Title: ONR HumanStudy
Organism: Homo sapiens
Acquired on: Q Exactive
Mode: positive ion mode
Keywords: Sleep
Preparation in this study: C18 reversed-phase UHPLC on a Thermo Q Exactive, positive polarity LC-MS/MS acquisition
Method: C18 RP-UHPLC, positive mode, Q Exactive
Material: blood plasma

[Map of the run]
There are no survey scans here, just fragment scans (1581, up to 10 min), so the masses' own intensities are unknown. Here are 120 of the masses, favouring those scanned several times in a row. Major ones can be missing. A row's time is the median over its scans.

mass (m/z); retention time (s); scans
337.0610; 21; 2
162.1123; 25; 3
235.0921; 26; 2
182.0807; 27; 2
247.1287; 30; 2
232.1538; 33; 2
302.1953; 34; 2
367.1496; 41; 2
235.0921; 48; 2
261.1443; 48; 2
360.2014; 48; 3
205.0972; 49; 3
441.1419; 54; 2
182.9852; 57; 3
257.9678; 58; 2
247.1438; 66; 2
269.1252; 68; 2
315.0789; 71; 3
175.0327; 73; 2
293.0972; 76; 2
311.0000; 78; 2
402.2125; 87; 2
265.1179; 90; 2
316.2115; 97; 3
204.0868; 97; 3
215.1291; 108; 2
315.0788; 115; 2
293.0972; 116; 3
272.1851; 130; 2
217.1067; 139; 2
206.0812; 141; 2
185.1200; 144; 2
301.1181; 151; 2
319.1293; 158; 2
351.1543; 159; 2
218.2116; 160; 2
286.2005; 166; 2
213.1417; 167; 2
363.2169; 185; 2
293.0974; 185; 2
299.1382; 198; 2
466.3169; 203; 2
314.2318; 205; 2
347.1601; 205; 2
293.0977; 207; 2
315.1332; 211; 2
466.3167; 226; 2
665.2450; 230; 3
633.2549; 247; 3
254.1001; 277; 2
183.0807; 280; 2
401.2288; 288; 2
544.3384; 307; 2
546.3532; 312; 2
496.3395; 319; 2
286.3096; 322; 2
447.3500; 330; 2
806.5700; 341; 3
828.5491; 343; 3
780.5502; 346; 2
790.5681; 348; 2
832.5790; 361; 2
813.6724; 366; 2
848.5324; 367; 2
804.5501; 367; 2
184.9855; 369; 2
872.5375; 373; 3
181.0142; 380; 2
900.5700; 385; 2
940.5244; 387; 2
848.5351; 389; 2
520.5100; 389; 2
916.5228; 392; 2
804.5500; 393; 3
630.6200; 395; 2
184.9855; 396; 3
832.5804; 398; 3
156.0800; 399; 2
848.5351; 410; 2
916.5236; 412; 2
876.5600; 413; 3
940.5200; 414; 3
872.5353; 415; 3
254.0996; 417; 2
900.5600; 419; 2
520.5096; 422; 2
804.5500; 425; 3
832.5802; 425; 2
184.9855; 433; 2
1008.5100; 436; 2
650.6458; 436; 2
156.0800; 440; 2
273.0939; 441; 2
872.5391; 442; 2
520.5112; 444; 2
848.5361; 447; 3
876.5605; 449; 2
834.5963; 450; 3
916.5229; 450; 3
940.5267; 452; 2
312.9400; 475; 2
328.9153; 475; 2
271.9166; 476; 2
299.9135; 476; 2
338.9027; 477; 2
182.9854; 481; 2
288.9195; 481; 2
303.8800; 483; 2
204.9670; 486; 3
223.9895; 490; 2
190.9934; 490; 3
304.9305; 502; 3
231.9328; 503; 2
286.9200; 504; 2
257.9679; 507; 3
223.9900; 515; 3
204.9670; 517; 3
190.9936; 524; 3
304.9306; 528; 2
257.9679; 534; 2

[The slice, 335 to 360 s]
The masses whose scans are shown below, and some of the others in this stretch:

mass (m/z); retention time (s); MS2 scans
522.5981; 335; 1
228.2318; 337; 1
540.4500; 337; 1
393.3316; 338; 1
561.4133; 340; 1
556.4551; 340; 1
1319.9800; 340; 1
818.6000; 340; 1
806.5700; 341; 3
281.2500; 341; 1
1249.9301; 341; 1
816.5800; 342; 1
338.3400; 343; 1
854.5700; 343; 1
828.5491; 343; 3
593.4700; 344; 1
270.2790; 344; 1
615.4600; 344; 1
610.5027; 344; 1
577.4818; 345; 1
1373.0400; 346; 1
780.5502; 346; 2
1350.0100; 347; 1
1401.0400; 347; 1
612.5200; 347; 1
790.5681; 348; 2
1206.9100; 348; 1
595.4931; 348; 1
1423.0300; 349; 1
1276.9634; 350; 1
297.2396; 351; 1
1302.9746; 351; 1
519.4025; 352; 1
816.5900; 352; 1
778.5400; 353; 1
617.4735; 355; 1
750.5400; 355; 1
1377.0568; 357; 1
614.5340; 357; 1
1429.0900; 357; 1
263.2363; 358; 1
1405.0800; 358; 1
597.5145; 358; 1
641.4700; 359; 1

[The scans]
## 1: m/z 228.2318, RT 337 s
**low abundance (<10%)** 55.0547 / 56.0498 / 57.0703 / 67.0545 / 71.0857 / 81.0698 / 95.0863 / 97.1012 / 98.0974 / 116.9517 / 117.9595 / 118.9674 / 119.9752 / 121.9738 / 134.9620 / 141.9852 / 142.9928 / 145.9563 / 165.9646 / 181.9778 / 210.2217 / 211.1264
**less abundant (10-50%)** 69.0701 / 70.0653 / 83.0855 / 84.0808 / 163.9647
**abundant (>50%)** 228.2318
Ion C14H30NO+, likely [M+H]+ of C14H29NO; structure open.
Peaks: 55.0547 C4H7+ | 56.0498 C3H6N+ | 57.0703 C4H9+ | 67.0545 C5H7+ | 69.0701 C5H9+ | 70.0653 C4H8N+ | 71.0857 C5H11+ | 81.0698 C6H9+ | 83.0855 C6H11+ | 84.0808 C5H10N+ | 95.0863 C7H11+ | 97.1012 C7H13+ | 210.2217 C14H28N+ | 228.2318 C14H30NO+ (precursor)

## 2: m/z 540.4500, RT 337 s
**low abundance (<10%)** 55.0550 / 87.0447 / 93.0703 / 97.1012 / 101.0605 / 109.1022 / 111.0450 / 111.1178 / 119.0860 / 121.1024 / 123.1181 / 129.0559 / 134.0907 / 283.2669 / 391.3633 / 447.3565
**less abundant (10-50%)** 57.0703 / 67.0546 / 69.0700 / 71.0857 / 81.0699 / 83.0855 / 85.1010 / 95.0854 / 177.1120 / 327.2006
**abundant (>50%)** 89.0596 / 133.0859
Ion formula probably C28H62NO8+. This scan alone may not settle the call.
Ranked candidates for C28H58O8 [M+NH4]+: CCCCCCCCCCCCCCOCCOCCOCCOCCOCCOCCOCCO 0.31 | other 0.69
Peaks: 55.0550 C4H7+ | 57.0703 C4H9+ | 67.0546 C5H7+ | 69.0700 C5H9+ | 71.0857 C5H11+ | 81.0699 C6H9+ | 83.0855 C6H11+ | 85.1010 C6H13+ | 87.0447 C4H7O2+ | 93.0703 C7H9+ | 95.0854 C7H11+ | 97.1012 C7H13+ | 101.0605 C5H9O2+ | 111.1178 C8H15+ | 327.2006 C14H31O8+

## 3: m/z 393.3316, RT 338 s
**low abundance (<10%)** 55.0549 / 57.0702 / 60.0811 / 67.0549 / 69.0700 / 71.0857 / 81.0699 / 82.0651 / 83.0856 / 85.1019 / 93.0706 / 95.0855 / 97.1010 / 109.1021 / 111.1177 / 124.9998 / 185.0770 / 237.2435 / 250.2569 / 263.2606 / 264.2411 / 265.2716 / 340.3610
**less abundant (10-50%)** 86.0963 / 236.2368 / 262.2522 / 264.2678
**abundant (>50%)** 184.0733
Small ions: 86.0963 C5H12N+, 71.0857 C5H11+, 57.0702 C4H9+. No confident formula. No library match.

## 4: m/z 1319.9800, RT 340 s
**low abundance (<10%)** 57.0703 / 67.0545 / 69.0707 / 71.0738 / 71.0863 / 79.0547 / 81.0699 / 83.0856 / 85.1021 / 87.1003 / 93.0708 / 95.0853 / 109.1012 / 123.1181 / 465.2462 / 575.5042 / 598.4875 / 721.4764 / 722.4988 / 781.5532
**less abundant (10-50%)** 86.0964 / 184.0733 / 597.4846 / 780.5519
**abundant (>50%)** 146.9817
Small ions: 95.0853 C7H11+, 86.0964 C5H12N+, 81.0699 C6H9+. No confident formula. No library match.

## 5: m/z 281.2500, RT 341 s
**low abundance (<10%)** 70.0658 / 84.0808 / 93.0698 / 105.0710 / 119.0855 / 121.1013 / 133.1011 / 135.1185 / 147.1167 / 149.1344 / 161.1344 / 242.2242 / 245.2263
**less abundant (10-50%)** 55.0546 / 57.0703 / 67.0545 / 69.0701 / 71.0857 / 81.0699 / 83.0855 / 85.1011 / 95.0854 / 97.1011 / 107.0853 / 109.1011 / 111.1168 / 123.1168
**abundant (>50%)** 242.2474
Small ions: 81.0699 C6H9+, 71.0857 C5H11+, 70.0658 C4H8N+, 69.0701 C5H9+, 67.0545 C5H7+, 57.0703 C4H9+, 55.0546 C4H7+. No confident formula. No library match.

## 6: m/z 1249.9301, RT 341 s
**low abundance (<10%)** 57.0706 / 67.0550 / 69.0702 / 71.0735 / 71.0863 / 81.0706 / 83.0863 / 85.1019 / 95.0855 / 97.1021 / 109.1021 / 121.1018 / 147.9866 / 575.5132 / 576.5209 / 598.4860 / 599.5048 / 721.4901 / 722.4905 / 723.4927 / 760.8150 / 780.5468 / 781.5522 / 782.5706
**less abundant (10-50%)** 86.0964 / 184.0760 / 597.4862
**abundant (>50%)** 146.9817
Small ions: 95.0855 C7H11+, 86.0964 C5H12N+, 81.0706 C6H9+, 57.0706 C4H9+. No confident formula. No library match.

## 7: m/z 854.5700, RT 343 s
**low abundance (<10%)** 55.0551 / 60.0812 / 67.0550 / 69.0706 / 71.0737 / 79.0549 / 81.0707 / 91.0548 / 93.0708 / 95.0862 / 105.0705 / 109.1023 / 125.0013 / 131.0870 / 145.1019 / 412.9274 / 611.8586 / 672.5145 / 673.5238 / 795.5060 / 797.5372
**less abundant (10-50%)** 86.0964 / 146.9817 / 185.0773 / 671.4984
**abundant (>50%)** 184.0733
Ion formula probably C48H82NNaO8P+. Another ion of the same compound would help confirm this.
Peaks: 67.0550 C5H7+ | 81.0707 C6H9+ | 86.0964 C5H12N+ | 95.0862 C7H11+ | 146.9817 C2H5NaO4P+

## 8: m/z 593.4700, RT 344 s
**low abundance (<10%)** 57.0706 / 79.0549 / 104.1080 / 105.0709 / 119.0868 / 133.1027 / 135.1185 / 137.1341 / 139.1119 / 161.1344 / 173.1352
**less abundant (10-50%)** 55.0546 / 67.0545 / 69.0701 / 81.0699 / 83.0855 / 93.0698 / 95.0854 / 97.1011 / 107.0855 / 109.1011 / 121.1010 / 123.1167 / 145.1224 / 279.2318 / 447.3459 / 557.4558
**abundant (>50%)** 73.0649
Small ions: 145.1224 C8H17O2+, 139.1119 C9H15O+, 123.1167 C9H15+, 121.1010 C9H13+, 109.1011 C8H13+, 107.0855 C8H11+, 97.1011 C7H13+, 95.0854 C7H11+, 93.0698 C7H9+, 83.0855 C6H11+, 81.0699 C6H9+, 79.0549 C6H7+, 73.0649 C4H9O+, 69.0701 C5H9+, 67.0545 C5H7+, 57.0706 C4H9+, 55.0546 C4H7+. Candidate ion formulas, none certain: C36H66O4P+, score 0.11. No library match.

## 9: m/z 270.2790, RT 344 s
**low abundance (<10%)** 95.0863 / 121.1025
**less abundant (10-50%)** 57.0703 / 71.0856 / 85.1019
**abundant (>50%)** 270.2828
Candidate ion formulas, none certain: C17H36NO+, score 0.89. If right, neutral C17H35NO, [M+H]+. Under C17H36NO+: assigned product ions: 95.0863 C7H11+, 85.1019 C6H13+, 71.0856 C5H11+, 57.0703 C4H9+. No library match.

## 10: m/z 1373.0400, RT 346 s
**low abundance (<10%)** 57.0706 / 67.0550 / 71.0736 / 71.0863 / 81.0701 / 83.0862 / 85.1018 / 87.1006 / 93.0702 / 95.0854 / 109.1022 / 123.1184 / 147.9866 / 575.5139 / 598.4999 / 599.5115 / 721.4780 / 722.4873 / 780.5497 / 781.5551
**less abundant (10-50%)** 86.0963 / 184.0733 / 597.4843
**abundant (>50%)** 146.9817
Small ions: 95.0854 C7H11+, 86.0963 C5H12N+, 81.0701 C6H9+. No confident formula. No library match.

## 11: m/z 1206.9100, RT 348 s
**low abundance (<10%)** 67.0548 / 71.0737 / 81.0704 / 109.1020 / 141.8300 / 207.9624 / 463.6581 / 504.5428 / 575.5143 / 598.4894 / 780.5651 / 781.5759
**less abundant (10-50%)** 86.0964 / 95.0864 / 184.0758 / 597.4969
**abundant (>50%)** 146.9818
Small ions: 86.0964 C5H12N+, 81.0704 C6H9+. No confident formula. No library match.

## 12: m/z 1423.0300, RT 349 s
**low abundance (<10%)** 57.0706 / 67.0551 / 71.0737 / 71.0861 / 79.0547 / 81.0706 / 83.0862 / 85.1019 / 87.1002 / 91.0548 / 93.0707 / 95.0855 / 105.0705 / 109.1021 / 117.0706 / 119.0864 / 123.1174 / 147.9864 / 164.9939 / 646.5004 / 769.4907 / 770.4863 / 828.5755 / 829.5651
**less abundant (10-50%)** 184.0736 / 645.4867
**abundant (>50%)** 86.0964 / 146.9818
Small ions: 95.0855 C7H11+, 86.0964 C5H12N+, 81.0706 C6H9+, 67.0551 C5H7+, 57.0706 C4H9+. No confident formula. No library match.

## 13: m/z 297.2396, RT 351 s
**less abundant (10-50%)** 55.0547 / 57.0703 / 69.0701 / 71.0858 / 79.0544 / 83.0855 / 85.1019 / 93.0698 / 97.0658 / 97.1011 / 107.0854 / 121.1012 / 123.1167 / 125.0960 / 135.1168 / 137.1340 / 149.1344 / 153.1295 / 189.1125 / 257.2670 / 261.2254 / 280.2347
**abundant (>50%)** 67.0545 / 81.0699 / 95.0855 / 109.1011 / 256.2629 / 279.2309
Small ions: 97.1011 C7H13+, 95.0855 C7H11+, 93.0698 C7H9+, 85.1019 C6H13+, 83.0855 C6H11+, 81.0699 C6H9+, 79.0544 C6H7+, 71.0858 C5H11+, 69.0701 C5H9+, 67.0545 C5H7+, 57.0703 C4H9+, 55.0547 C4H7+. Candidate ion formulas, none certain: C16H34NaO3+, score 0.24. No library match.

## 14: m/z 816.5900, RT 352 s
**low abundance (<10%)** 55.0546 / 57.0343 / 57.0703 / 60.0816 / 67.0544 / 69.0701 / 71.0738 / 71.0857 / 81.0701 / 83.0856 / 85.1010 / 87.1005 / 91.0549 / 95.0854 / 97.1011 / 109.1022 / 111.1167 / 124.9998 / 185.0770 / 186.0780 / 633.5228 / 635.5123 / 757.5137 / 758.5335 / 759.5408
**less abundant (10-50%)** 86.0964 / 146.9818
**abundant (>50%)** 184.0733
Ion formula probably C46H84NNaO7P+. Class: Glycerophospholipids.
Peaks: 57.0703 C4H9+ | 69.0701 C5H9+ | 71.0857 C5H11+ | 83.0856 C6H11+ | 86.0964 C5H12N+ | 97.1011 C7H13+ | 146.9818 C2H5NaO4P+

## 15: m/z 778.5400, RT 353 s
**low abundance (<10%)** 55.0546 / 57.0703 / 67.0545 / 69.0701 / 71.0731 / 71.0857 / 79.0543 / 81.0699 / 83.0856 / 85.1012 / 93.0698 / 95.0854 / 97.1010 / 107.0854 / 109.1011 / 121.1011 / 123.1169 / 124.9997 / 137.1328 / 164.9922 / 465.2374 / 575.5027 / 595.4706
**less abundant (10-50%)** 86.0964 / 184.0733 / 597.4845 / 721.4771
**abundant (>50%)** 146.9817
Tentatively the lipid PC 34:3 (C42H78NO8P, [M+Na]+). This scan alone may not settle the call.
Peaks: 57.0703 C4H9+ | 67.0545 C5H7+ | 71.0857 C5H11+ | 81.0699 C6H9+ | 86.0964 C5H12N+ | 95.0854 C7H11+ | 109.1011 C8H13+ | 146.9817 C2H5NaO4P+ | 721.4771 C39H71NaO8P+

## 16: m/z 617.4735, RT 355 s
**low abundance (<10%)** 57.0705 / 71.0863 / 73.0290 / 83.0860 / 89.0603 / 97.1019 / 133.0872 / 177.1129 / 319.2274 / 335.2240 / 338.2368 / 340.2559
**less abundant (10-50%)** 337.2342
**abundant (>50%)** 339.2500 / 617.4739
Ion formula probably C36H66NaO6+.
Peaks: 73.0290 C3H5O2+ | 337.2342 C18H34NaO4+ | 339.2500 C18H36NaO4+ | 617.4739 C36H66NaO6+ (precursor)

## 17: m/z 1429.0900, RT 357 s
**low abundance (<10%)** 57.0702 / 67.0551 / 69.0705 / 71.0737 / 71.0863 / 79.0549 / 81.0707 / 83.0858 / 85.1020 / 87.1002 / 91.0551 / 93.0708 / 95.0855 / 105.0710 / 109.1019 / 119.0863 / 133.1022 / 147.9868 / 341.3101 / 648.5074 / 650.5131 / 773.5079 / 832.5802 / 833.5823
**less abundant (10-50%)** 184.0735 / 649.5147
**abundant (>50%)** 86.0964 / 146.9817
Ion formula probably C76H156N3O16P2+. Another ion of the same compound would help confirm this.

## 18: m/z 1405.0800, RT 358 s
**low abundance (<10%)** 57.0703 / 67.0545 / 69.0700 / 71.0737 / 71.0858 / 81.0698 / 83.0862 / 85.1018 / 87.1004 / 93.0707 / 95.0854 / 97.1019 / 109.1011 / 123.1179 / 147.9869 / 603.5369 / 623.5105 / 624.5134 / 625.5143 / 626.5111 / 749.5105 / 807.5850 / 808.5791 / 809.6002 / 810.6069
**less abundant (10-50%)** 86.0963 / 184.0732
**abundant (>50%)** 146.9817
Small ions: 95.0854 C7H11+, 86.0963 C5H12N+, 81.0698 C6H9+. No confident formula. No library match.

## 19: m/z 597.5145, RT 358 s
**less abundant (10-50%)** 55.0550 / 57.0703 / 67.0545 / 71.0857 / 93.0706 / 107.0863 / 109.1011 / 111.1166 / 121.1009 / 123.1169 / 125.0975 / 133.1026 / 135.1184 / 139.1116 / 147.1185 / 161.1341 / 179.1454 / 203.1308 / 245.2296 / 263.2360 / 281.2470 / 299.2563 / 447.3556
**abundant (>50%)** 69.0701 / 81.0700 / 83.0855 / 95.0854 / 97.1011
Small ions: 123.1169 C9H15+, 121.1009 C9H13+, 111.1166 C8H15+, 109.1011 C8H13+, 107.0863 C8H11+, 97.1011 C7H13+, 95.0854 C7H11+, 93.0706 C7H9+, 83.0855 C6H11+, 81.0700 C6H9+, 71.0857 C5H11+, 69.0701 C5H9+, 67.0545 C5H7+, 57.0703 C4H9+, 55.0550 C4H7+. No confident formula. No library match.

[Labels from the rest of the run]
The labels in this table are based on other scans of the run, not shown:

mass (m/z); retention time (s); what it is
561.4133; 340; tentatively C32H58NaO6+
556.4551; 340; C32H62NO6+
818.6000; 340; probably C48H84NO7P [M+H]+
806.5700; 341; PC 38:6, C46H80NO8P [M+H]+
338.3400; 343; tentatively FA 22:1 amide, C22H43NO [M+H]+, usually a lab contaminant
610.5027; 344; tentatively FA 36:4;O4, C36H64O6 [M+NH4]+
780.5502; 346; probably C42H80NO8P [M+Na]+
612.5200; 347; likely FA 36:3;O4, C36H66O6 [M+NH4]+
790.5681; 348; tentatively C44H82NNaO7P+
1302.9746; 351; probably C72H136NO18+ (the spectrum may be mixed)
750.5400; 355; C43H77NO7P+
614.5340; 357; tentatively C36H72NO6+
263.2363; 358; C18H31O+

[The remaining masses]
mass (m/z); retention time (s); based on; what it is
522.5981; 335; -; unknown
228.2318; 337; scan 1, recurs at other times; probably C14H29NO [M+H]+ (perhaps background, or a peak's tail)
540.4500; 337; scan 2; tentatively C28H62NO8+
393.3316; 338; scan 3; unknown
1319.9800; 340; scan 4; unknown
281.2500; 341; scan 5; unknown
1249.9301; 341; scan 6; unknown
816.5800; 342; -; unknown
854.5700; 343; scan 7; tentatively C48H82NNaO8P+
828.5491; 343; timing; probably [M+Na]+ of the molecule that gives 806.5700 (PC 38:6)
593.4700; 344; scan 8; unknown
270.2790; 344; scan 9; unknown
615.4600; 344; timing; probably [M+Na]+ of the molecule that gives 610.5027 (tentatively FA 36:4;O4)
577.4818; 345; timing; probably [M+H-H2O]+ of the molecule that gives 612.5200 (likely FA 36:3;O4)
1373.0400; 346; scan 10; unknown
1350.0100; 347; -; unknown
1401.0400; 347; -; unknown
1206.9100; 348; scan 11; unknown
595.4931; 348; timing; probably [M+H]+ of the molecule that gives 612.5200 (likely FA 36:3;O4)
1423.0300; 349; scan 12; unknown
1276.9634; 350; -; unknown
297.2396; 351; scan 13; unknown
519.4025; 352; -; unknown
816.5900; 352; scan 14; tentatively C46H84NNaO7P+
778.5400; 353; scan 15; tentatively PC 34:3, C42H78NO8P [M+Na]+
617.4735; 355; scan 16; tentatively C36H66NaO6+
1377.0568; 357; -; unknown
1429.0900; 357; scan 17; tentatively C76H156N3O16P2+
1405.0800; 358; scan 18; unknown
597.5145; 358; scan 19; unknown
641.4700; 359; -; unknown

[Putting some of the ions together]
- At 341 s, 2 masses probably come from one molecule, PC 38:6 (C46H80NO8P): 806.5700 [M+H]+ and 828.5491 [M+Na]+.
- At 344 s, 2 masses probably come from one molecule, tentatively FA 36:4;O4 (C36H64O6): 610.5027 [M+NH4]+ and 615.4600 [M+Na]+.
- At 347 s, 3 masses probably come from one molecule, likely FA 36:3;O4 (C36H66O6): 612.5200 [M+NH4]+, 595.4931 [M+H]+ and 577.4818 [M+H-H2O]+.